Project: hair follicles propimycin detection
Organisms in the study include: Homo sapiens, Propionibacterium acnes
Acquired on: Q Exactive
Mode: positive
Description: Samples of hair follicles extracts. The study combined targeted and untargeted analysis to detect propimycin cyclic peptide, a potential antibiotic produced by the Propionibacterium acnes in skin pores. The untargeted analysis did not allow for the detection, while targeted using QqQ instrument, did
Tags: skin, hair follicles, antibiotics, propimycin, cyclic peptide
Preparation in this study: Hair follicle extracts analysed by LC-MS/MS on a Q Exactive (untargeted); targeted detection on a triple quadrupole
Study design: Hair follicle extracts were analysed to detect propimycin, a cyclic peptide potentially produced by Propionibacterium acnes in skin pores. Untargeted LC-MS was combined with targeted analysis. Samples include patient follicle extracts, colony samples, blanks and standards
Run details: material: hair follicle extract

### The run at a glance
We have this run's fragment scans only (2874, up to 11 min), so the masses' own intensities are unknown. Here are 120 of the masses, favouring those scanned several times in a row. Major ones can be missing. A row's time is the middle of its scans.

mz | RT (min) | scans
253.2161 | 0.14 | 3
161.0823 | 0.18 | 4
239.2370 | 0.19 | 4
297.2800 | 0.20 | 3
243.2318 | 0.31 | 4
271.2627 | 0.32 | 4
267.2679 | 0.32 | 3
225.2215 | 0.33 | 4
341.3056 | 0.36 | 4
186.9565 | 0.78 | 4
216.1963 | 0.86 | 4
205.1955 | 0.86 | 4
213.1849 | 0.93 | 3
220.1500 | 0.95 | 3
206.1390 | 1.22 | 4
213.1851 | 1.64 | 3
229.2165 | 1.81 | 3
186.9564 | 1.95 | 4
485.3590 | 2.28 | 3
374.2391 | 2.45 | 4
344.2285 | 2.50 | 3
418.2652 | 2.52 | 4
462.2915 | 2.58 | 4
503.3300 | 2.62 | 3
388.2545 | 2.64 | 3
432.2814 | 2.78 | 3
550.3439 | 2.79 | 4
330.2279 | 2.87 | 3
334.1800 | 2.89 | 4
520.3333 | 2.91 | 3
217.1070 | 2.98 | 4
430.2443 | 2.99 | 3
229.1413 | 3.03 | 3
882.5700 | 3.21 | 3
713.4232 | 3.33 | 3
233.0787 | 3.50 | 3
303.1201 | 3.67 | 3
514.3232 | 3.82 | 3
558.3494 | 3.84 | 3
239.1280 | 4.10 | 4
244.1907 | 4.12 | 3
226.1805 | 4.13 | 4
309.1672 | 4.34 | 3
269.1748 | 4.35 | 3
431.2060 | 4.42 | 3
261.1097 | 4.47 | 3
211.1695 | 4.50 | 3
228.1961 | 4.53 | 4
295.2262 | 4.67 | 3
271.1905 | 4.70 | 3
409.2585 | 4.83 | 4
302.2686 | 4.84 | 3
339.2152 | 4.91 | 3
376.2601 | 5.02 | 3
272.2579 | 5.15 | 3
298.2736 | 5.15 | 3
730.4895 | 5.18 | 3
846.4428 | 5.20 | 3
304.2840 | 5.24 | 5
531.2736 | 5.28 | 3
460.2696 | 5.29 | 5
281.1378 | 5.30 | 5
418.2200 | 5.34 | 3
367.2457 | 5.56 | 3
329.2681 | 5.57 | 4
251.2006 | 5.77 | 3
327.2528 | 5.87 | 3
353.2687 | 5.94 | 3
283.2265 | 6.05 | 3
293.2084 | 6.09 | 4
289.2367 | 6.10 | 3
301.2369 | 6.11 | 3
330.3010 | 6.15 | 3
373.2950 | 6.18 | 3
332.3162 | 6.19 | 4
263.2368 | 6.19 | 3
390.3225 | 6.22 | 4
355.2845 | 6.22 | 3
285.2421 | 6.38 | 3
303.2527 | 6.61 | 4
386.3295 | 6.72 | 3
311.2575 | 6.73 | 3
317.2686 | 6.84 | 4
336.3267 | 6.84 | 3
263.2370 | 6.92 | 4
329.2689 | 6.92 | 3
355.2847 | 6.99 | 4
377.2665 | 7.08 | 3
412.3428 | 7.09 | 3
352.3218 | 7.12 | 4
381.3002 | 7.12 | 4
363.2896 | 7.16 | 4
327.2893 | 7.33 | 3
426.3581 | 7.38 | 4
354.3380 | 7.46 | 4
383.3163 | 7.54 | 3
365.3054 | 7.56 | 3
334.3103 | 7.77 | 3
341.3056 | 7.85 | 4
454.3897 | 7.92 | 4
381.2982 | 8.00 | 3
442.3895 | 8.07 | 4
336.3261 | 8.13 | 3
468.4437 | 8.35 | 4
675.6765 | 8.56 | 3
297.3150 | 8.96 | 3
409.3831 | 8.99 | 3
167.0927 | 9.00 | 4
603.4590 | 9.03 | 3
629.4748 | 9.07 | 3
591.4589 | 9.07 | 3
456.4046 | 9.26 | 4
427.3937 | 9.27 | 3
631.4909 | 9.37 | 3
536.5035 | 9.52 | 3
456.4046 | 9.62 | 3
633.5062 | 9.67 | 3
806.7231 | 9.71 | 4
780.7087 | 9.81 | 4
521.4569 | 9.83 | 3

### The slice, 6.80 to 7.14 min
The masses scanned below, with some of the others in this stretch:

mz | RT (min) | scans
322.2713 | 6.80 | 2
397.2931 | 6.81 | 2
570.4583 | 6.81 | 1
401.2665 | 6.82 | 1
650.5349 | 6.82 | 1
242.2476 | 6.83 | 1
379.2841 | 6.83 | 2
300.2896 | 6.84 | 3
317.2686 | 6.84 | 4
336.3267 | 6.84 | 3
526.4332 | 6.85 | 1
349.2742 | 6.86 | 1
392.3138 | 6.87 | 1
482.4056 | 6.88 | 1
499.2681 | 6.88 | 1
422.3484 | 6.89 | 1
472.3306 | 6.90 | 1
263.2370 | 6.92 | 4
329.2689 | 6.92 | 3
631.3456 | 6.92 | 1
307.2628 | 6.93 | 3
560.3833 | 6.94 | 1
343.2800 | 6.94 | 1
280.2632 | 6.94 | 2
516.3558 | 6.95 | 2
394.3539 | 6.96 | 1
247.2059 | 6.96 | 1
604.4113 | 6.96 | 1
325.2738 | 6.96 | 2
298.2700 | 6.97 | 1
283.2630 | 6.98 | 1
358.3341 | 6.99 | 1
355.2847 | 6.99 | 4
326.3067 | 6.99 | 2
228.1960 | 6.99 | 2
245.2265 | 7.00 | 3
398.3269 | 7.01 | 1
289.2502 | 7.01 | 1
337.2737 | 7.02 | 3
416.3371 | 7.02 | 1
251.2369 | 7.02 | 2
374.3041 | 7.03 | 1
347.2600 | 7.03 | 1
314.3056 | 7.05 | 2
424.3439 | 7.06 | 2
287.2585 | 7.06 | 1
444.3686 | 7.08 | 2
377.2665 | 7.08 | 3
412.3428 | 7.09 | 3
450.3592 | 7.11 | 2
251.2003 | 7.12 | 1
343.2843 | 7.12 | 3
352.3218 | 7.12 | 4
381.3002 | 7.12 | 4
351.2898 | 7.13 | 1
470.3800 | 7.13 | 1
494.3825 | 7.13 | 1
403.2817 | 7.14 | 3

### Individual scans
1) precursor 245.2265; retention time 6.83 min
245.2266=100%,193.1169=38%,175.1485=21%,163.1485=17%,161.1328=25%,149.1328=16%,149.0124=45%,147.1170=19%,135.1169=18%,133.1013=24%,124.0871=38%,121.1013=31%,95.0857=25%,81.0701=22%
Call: Ion formula C18H29+; adduct and structure open. May be an in-source fragment.
Annotated peaks: 245.2266: C18H29+ (precursor); 175.1485: C13H19+ (loss of C5H10); 163.1485: C12H19+ (loss of C6H10); 161.1328: C12H17+ (loss of C6H12); 147.1170: C11H15+ (loss of C7H14); 133.1013: C10H13+; 95.0857: C7H11+; 81.0701: C6H9+

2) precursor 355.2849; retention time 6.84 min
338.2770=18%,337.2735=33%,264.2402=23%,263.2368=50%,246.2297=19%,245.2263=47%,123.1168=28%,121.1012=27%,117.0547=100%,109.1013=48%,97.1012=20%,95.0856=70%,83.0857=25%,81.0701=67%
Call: C21H39O4+; most likely C21H38O4 as [M+H]+. No structure assigned.
Annotated peaks: 337.2735: C21H37O3+ (loss of H2O); 263.2368: C18H31O+ (loss of C3H8O3); 245.2263: C18H29+; 117.0547: C5H9O3+; 109.1013: C8H13+; 97.1012: C7H13+; 95.0856: C7H11+; 83.0857: C6H11+; 81.0701: C6H9+

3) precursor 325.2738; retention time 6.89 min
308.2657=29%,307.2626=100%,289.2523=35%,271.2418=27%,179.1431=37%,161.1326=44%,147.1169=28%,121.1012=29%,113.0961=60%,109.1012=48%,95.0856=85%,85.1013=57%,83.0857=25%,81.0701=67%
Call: Ion formula C20H37O3+; adduct and structure open.
Annotated peaks: 307.2626: C20H35O2+ (loss of H2O); 289.2523: C20H33O+ (loss of 2 H2O); 271.2418: C20H31+ (loss of 3 H2O); 179.1431: C12H19O+; 161.1326: C12H17+; 147.1169: C11H15+; 113.0961: C7H13O+; 109.1012: C8H13+; 95.0856: C7H11+; 85.1013: C6H13+; 83.0857: C6H11+; 81.0701: C6H9+

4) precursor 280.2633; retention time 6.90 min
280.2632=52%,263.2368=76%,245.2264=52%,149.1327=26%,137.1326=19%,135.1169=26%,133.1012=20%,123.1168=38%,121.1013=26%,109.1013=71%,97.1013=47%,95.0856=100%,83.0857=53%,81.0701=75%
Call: Probably FA 18:2 amide, C18H33NO, as [M+H]+.
Annotated peaks: 280.2632: C18H34NO+ (precursor); 263.2368: C18H31O+ (loss of NH3); 245.2264: C18H29+ (loss of H2O + NH3); 137.1326: C10H17+; 133.1012: C10H13+; 109.1013: C8H13+; 97.1013: C7H13+; 95.0856: C7H11+; 83.0857: C6H11+; 81.0701: C6H9+

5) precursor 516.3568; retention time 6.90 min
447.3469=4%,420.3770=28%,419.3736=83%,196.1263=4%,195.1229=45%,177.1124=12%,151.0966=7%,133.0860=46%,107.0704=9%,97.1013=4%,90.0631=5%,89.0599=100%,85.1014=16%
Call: Tentatively CCCCCCCCCCCCCCCCOCCOCCOCCOCCOS(=O)(=O)O or a related isomer (C24H50O8S, [M+NH4]+). Likely class: Organic sulfuric acids and derivatives.
Annotated peaks: 419.3736: C24H51O5+ (loss of H3NO3S); 195.1229: C8H19O5+; 177.1124: C8H17O4+; 151.0966: C6H15O4+; 133.0860: C6H13O3+; 107.0704: C4H11O3+; 97.1013: C7H13+; 89.0599: C4H9O2+; 85.1014: C6H13+

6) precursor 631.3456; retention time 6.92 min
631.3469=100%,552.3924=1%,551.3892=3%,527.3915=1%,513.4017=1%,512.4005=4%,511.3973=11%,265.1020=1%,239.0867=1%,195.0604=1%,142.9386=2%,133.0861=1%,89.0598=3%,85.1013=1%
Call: Precursor loses SO3 to 551.3892. Small ions: 133.0861 C6H13O3+, 89.0598 C4H9O2+, 85.1013 C6H13+.

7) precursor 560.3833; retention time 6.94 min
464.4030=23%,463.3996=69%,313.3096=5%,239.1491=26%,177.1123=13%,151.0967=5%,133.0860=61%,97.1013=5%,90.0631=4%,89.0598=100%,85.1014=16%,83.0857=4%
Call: Tentatively CCCCCCCCCCCCCCCCOCCOCCOCCOCCOCCOS(=O)(=O)O or a related isomer (C26H54O9S, [M+NH4]+). Likely class: Organic sulfuric acids and derivatives.
Annotated peaks: 463.3996: C26H55O6+ (loss of H3NO3S); 313.3096: C20H41O2+; 239.1491: C10H23O6+; 177.1123: C8H17O4+; 151.0967: C6H15O4+; 133.0860: C6H13O3+; 97.1013: C7H13+; 89.0598: C4H9O2+; 85.1014: C6H13+; 83.0857: C6H11+

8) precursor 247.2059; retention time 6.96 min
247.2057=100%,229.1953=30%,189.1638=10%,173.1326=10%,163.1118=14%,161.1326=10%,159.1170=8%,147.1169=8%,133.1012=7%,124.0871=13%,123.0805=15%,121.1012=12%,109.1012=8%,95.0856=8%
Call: Ion formula C17H27O+; adduct and structure open. Likely class: Prenol lipids.
Annotated peaks: 247.2057: C17H27O+ (precursor); 229.1953: C17H25+ (loss of H2O); 189.1638: C14H21+ (loss of C3H6O); 173.1326: C13H17+ (loss of C4H10O); 163.1118: C11H15O+ (loss of C6H12); 161.1326: C12H17+ (loss of C5H10O); 159.1170: C12H15+ (loss of C5H12O); 147.1169: C11H15+; 133.1012: C10H13+; 123.0805: C8H11O+; 109.1012: C8H13+; 95.0856: C7H11+
Candidates for C17H26O [M+H]+, with the chance of each: Acetylcedrene, CC(=O)C1=C(C)C2CC3(C1)C(C)CCC3C2(C)C 0.09; C=C1CCC23CC1C(C)(C)C2C(C(C)=O)CC3C 0.04; something else 0.87

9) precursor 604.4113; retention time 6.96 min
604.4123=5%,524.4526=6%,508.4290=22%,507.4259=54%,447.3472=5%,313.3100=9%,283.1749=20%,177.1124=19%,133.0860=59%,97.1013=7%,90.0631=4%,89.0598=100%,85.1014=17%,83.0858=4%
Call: Tentatively CCCCCCCCCCCCCCCCOCCOCCOCCOCCOCCOCCOS(=O)(=O)O or a related isomer (C28H58O10S, [M+NH4]+). Likely class: Organic sulfuric acids and derivatives.
Annotated peaks: 604.4123: C28H62NO10S+ (precursor); 507.4259: C28H59O7+ (loss of H3NO3S); 313.3100: C20H41O2+; 283.1749: C12H27O7+; 177.1124: C8H17O4+; 133.0860: C6H13O3+; 97.1013: C7H13+; 89.0598: C4H9O2+; 85.1014: C6H13+; 83.0858: C6H11+

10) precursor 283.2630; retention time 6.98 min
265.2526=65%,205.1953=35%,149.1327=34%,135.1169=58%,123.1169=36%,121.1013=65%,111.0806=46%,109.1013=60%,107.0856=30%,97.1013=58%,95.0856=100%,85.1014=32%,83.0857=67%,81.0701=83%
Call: Level 3: C18H34O2 | [M+H]+ | FA 18:1 or isomer.
Annotated peaks: 265.2526: C18H33O+ (loss of H2O); 111.0806: C7H11O+; 109.1013: C8H13+; 107.0856: C8H11+; 97.1013: C7H13+; 95.0856: C7H11+; 85.1014: C6H13+; 83.0857: C6H11+; 81.0701: C6H9+

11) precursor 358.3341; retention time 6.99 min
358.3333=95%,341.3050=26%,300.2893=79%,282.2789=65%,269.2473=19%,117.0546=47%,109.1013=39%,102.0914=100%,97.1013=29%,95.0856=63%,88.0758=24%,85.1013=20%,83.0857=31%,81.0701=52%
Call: Small ions: 117.0546 C5H9O3+, 109.1013 C8H13+, 97.1013 C7H13+, 95.0856 C7H11+, 88.0758 C4H10NO+, 85.1013 C6H13+, 83.0857 C6H11+, 81.0701 C6H9+.

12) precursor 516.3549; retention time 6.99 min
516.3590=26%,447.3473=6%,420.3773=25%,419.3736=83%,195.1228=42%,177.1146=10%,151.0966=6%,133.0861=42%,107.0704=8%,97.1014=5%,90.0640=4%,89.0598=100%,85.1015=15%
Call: Tentatively CCCCCCCCCCCCCCCCOCCOCCOCCOCCOS(=O)(=O)O or a related isomer (C24H50O8S, [M+NH4]+).
Annotated peaks: 516.3590: C24H54NO8S+ (precursor); 419.3736: C24H51O5+ (loss of H3NO3S); 195.1228: C8H19O5+; 177.1146: C11H15NO+•; 151.0966: C6H15O4+; 133.0861: C6H13O3+; 107.0704: C4H11O3+; 97.1014: C7H13+; 89.0598: C4H9O2+; 85.1015: C6H13+

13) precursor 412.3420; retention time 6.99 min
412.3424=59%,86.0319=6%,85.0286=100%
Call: Lipid: CAR 17:1 (C24H45NO4, [M+H]+).
Annotated peaks: 412.3424: C24H46NO4+ (precursor); 85.0286: C4H5O2+

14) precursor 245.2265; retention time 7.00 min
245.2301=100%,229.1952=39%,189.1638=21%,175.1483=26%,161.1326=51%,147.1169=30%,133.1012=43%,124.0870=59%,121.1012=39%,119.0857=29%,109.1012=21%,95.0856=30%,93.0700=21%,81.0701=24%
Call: Precursor loses C4H8 to 189.1638. Small ions: 161.1326 C12H17+, 147.1169 C11H15+, 133.1012 C10H13+, 119.0857 C9H11+, 109.1012 C8H13+, 95.0856 C7H11+, 93.0700 C7H9+, 81.0701 C6H9+.

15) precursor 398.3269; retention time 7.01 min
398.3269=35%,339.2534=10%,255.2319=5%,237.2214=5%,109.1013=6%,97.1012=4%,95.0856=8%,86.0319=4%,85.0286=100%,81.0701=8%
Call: [M+H]+ of CAR 16:1, C23H43NO4 (rule-based lipid annotation).
Annotated peaks: 398.3269: C23H44NO4+ (precursor); 339.2534: C20H35O4+ (loss of C3H9N); 255.2319: C16H31O2+; 237.2214: C16H29O+; 109.1013: C8H13+; 97.1012: C7H13+; 95.0856: C7H11+; 85.0286: C4H5O2+; 81.0701: C6H9+

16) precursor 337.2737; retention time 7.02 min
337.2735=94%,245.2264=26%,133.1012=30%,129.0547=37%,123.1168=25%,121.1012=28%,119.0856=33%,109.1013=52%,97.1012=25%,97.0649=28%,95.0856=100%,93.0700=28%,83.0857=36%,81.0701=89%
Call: Comes out with scan 2, and the two masses fit one molecule, C21H38O4, as [M+H]+ there and [M+H-H2O]+ here. A weak lead: MG 18:2, C21H38O4, [M+H-H2O]+.
Annotated peaks: 337.2735: C21H37O3+ (precursor); 245.2264: C18H29+ (loss of C3H8O3); 133.1012: C10H13+; 129.0547: C6H9O3+; 119.0856: C9H11+; 109.1013: C8H13+; 97.1012: C7H13+; 97.0649: C6H9O+; 95.0856: C7H11+; 93.0700: C7H9+; 83.0857: C6H11+; 81.0701: C6H9+

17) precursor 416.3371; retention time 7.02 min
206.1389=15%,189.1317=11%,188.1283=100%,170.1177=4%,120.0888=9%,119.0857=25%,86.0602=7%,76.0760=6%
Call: C23H46NO5+; most likely C23H45NO5 as [M+H]+. No structure assigned.
Annotated peaks: 206.1389: C9H20NO4+; 188.1283: C9H18NO3+; 170.1177: C9H16NO2+; 119.0857: C9H11+; 86.0602: C4H8NO+; 76.0760: C3H10NO+
Candidates for C23H45NO5 [M+H]+, with the chance of each: CCCCCCCCCCCCCC(=O)OCCCNC(=O)C(O)C(C)(C)CO (in silico) 0.14; something else 0.86

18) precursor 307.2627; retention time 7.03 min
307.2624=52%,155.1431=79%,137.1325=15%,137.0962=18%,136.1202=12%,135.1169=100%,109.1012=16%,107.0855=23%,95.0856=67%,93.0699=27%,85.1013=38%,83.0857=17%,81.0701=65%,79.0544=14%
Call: Ion formula C20H35O2+; adduct and structure open.
Annotated peaks: 307.2624: C20H35O2+ (precursor); 155.1431: C10H19O+; 137.1325: C10H17+; 137.0962: C9H13O+; 109.1012: C8H13+; 107.0855: C8H11+; 95.0856: C7H11+; 93.0699: C7H9+; 85.1013: C6H13+; 83.0857: C6H11+; 81.0701: C6H9+; 79.0544: C6H7+

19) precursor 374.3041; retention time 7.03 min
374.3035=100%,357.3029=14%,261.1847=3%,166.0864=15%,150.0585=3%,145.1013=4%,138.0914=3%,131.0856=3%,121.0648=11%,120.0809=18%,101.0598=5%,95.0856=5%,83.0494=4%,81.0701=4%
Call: Ion formula C22H41NNaO2+; adduct and structure open. Another ion of the same compound would help confirm this.
Annotated peaks: 374.3035: C22H41NNaO2+ (precursor); 145.1013: C11H13+; 138.0914: C8H12NO+; 131.0856: C10H11+; 121.0648: C8H9O+; 120.0809: C8H10N+; 101.0598: C5H9O2+; 95.0856: C7H11+; 83.0494: C5H7O+; 81.0701: C6H9+

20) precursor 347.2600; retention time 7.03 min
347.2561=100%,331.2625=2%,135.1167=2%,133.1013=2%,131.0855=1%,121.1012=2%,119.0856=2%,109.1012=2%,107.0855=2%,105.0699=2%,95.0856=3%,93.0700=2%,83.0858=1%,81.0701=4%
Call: Ion formula C22H35O3+; adduct and structure open.
Annotated peaks: 347.2561: C22H35O3+ (precursor); 133.1013: C10H13+; 131.0855: C10H11+; 119.0856: C9H11+; 109.1012: C8H13+; 107.0855: C8H11+; 105.0699: C8H9+; 95.0856: C7H11+; 93.0700: C7H9+; 83.0858: C6H11+; 81.0701: C6H9+

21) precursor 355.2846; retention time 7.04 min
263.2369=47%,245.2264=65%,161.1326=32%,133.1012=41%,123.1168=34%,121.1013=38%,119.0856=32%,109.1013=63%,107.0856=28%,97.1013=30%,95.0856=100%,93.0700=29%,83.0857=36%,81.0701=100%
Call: Elutes with scan 16, and together they fit one molecule, C21H38O4, as [M+H-H2O]+ there and [M+H]+ here. So this ion is probably C21H39O4+.
Annotated peaks: 263.2369: C18H31O+ (loss of C3H8O3); 245.2264: C18H29+; 161.1326: C12H17+; 133.1012: C10H13+; 119.0856: C9H11+; 109.1013: C8H13+; 107.0856: C8H11+; 97.1013: C7H13+; 95.0856: C7H11+; 93.0700: C7H9+; 83.0857: C6H11+; 81.0701: C6H9+

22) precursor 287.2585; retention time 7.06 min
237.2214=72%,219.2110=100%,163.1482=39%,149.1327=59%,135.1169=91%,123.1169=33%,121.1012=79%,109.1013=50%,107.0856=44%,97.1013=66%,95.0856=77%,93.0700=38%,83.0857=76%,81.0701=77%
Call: C17H35O3+; most likely C17H34O3 as [M+H]+. No structure assigned. Likely class: Fatty Acyls.
Annotated peaks: 237.2214: C16H29O+; 219.2110: C16H27+; 109.1013: C8H13+; 107.0856: C8H11+; 97.1013: C7H13+; 95.0856: C7H11+; 93.0700: C7H9+; 83.0857: C6H11+; 81.0701: C6H9+

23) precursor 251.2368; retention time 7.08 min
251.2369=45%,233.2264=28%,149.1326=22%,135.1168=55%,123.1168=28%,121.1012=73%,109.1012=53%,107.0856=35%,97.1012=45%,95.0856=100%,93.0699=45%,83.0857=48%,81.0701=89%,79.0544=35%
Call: Appears at about the same time as scan 22, and the two masses fit one molecule, C17H34O3, as [M+H]+ there and [M+H-2H2O]+ here. The ion is then C17H31O+.
Annotated peaks: 251.2369: C17H31O+ (precursor); 233.2264: C17H29+ (loss of H2O); 109.1012: C8H13+; 107.0856: C8H11+; 97.1012: C7H13+; 95.0856: C7H11+; 93.0699: C7H9+; 83.0857: C6H11+; 81.0701: C6H9+; 79.0544: C6H7+

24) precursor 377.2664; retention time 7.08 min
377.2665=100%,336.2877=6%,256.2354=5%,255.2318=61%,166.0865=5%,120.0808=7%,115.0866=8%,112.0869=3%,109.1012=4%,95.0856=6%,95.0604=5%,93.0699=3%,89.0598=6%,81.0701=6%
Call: Comes out with scan 16, and together they fit one molecule, C21H38O4, as [M+H-H2O]+ there and [M+Na]+ here. From this scan alone: Small ions: 120.0808 C8H10N+, 115.0866 C5H11N2O+, 109.1012 C8H13+, 95.0856 C7H11+, 95.0604 C5H7N2+, 89.0598 C4H9O2+, 81.0701 C6H9+.

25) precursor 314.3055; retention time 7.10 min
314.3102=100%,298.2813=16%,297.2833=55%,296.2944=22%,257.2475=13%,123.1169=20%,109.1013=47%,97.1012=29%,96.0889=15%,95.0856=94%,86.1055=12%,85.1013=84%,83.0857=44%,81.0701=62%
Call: C19H39NO2, [M+H]+: Heptadecanoyl Ethanolamide or an isomer (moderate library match). CCCCCCCCCCCCCCCCC(=O)NCCO The spectrum does not place double bonds or branches. Class: Organic nitrogen compounds > Organonitrogen compounds.
Annotated peaks: 296.2944: C19H38NO+ (loss of H2O); 109.1013: C8H13+; 97.1012: C7H13+; 95.0856: C7H11+; 85.1013: C6H13+; 83.0857: C6H11+; 81.0701: C6H9+

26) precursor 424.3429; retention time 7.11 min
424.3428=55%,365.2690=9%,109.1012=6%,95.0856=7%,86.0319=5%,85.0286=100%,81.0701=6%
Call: Ion formula C25H46NO4+; adduct and structure open. Likely class: Fatty Acyls.
Annotated peaks: 424.3428: C25H46NO4+ (precursor); 365.2690: C22H37O4+ (loss of C3H9N); 109.1012: C8H13+; 95.0856: C7H11+; 85.0286: C4H5O2+; 81.0701: C6H9+

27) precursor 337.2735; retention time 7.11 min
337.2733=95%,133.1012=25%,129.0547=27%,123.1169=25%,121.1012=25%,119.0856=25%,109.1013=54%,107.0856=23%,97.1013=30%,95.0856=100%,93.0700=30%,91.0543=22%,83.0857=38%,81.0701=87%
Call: This mass peaks at the same time as that of scan 2, and together they fit one molecule, C21H38O4, as [M+H]+ there and [M+H-H2O]+ here. A weak lead: MG 18:2, C21H38O4, [M+H-H2O]+.
Annotated peaks: 337.2733: C21H37O3+ (precursor); 133.1012: C10H13+; 129.0547: C6H9O3+; 119.0856: C9H11+; 109.1013: C8H13+; 107.0856: C8H11+; 97.1013: C7H13+; 95.0856: C7H11+; 93.0700: C7H9+; 91.0543: C7H7+; 83.0857: C6H11+; 81.0701: C6H9+

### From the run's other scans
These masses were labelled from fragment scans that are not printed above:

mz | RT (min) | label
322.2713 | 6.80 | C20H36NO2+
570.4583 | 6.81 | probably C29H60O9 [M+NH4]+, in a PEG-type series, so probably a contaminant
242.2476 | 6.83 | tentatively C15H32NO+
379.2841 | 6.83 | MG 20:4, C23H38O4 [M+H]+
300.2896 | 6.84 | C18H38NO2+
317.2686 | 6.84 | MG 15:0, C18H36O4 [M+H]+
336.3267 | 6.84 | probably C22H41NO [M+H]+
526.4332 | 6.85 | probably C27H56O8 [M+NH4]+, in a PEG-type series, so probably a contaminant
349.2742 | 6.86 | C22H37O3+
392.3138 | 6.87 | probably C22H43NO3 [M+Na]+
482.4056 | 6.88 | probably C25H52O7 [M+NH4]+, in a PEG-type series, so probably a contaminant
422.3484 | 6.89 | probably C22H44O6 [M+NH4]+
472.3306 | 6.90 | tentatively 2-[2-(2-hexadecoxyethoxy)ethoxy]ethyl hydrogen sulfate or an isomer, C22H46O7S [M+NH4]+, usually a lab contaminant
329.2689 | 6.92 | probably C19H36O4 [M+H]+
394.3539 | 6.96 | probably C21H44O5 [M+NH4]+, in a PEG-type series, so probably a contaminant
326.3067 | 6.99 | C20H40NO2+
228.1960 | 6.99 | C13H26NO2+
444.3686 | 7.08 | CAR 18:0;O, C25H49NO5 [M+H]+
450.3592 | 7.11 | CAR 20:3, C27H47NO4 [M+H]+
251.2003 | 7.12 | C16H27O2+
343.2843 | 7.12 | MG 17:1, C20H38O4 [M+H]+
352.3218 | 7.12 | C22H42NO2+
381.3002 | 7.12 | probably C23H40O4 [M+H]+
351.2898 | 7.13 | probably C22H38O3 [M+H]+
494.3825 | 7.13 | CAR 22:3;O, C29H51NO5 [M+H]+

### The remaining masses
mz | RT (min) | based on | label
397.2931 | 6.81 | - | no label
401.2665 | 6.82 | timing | probably [M+Na]+ of the molecule that gives 379.2841 (MG 20:4)
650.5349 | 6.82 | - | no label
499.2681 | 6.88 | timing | probably [M+2Na-H]+ of the molecule that gives 472.3306 (C22H46O7S), usually a lab contaminant
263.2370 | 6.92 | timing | probably [M+H-NH3]+ of the molecule that gives 280.2632 (likely FA 18:2 amide)
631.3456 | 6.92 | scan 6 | no label
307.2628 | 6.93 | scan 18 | C20H35O2+
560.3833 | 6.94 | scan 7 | tentatively CCCCCCCCCCCCCCCCOCCOCCOCCOCCOCCOS(=O)(=O)O or an isomer, C26H54O9S [M+NH4]+, usually a lab contaminant
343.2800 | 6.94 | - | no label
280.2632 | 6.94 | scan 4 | likely FA 18:2 amide, C18H33NO [M+H]+
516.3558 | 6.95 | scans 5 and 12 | tentatively CCCCCCCCCCCCCCCCOCCOCCOCCOCCOS(=O)(=O)O or an isomer, C24H50O8S [M+NH4]+, usually a lab contaminant
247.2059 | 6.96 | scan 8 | C17H27O+
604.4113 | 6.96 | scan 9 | tentatively CCCCCCCCCCCCCCCCOCCOCCOCCOCCOCCOCCOS(=O)(=O)O or an isomer, C28H58O10S [M+NH4]+, usually a lab contaminant
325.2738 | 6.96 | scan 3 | C20H37O3+
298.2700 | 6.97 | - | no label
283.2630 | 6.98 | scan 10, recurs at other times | tentatively FA 18:1 or an isomer, C18H34O2 [M+H]+ (perhaps background, or a peak's tail)
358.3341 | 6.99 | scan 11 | no label
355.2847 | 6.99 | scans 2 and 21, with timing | probably [M+H]+ of the molecule that gives 337.2737 (tentatively MG 18:2)
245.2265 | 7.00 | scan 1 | C18H29+
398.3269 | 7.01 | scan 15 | CAR 16:1, C23H43NO4 [M+H]+
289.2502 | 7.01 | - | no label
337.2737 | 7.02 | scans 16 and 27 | tentatively MG 18:2, C21H38O4 [M+H-H2O]+
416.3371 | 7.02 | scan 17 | probably C23H45NO5 [M+H]+
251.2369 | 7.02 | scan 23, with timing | probably [M+H-2H2O]+ of the molecule that gives 287.2585 (C17H34O3)
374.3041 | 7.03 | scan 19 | probably C22H41NNaO2+
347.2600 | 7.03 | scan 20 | C22H35O3+
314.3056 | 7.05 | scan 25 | tentatively Heptadecanoyl Ethanolamide or an isomer, C19H39NO2 [M+H]+
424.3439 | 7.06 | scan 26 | C25H46NO4+
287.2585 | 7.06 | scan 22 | probably C17H34O3 [M+H]+
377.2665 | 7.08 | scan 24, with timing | probably [M+Na]+ of the molecule that gives 337.2737 (tentatively MG 18:2)
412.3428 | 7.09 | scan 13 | CAR 17:1, C24H45NO4 [M+H]+
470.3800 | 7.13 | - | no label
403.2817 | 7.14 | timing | probably [M+Na]+ of the molecule that gives 381.3002 (C23H40O4)

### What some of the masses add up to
- At 6.83 min, 2 masses probably come from one molecule, MG 20:4 (C23H38O4): 379.2841 [M+H]+ and 401.2665 [M+Na]+.
- At 6.90 min, 2 masses probably come from one molecule, tentatively 2-[2-(2-hexadecoxyethoxy)ethoxy]ethyl hydrogen sulfate or an isomer (C22H46O7S), usually a lab contaminant: 472.3306 [M+NH4]+ and 499.2681 [M+2Na-H]+.
- At 6.94 min, 2 masses probably come from one molecule, likely FA 18:2 amide (C18H33NO): 280.2632 [M+H]+ and 263.2370 [M+H-NH3]+.
- At 7.02 min, 3 masses probably come from one molecule, tentatively MG 18:2 (C21H38O4): 337.2737 [M+H-H2O]+, 355.2847 [M+H]+ and 377.2665 [M+Na]+.
- At 7.06 min, 2 masses probably come from one molecule, C17H34O3: 287.2585 [M+H]+ and 251.2369 [M+H-2H2O]+.
- At 7.12 min, 2 masses probably come from one molecule, C23H40O4: 381.3002 [M+H]+ and 403.2817 [M+Na]+.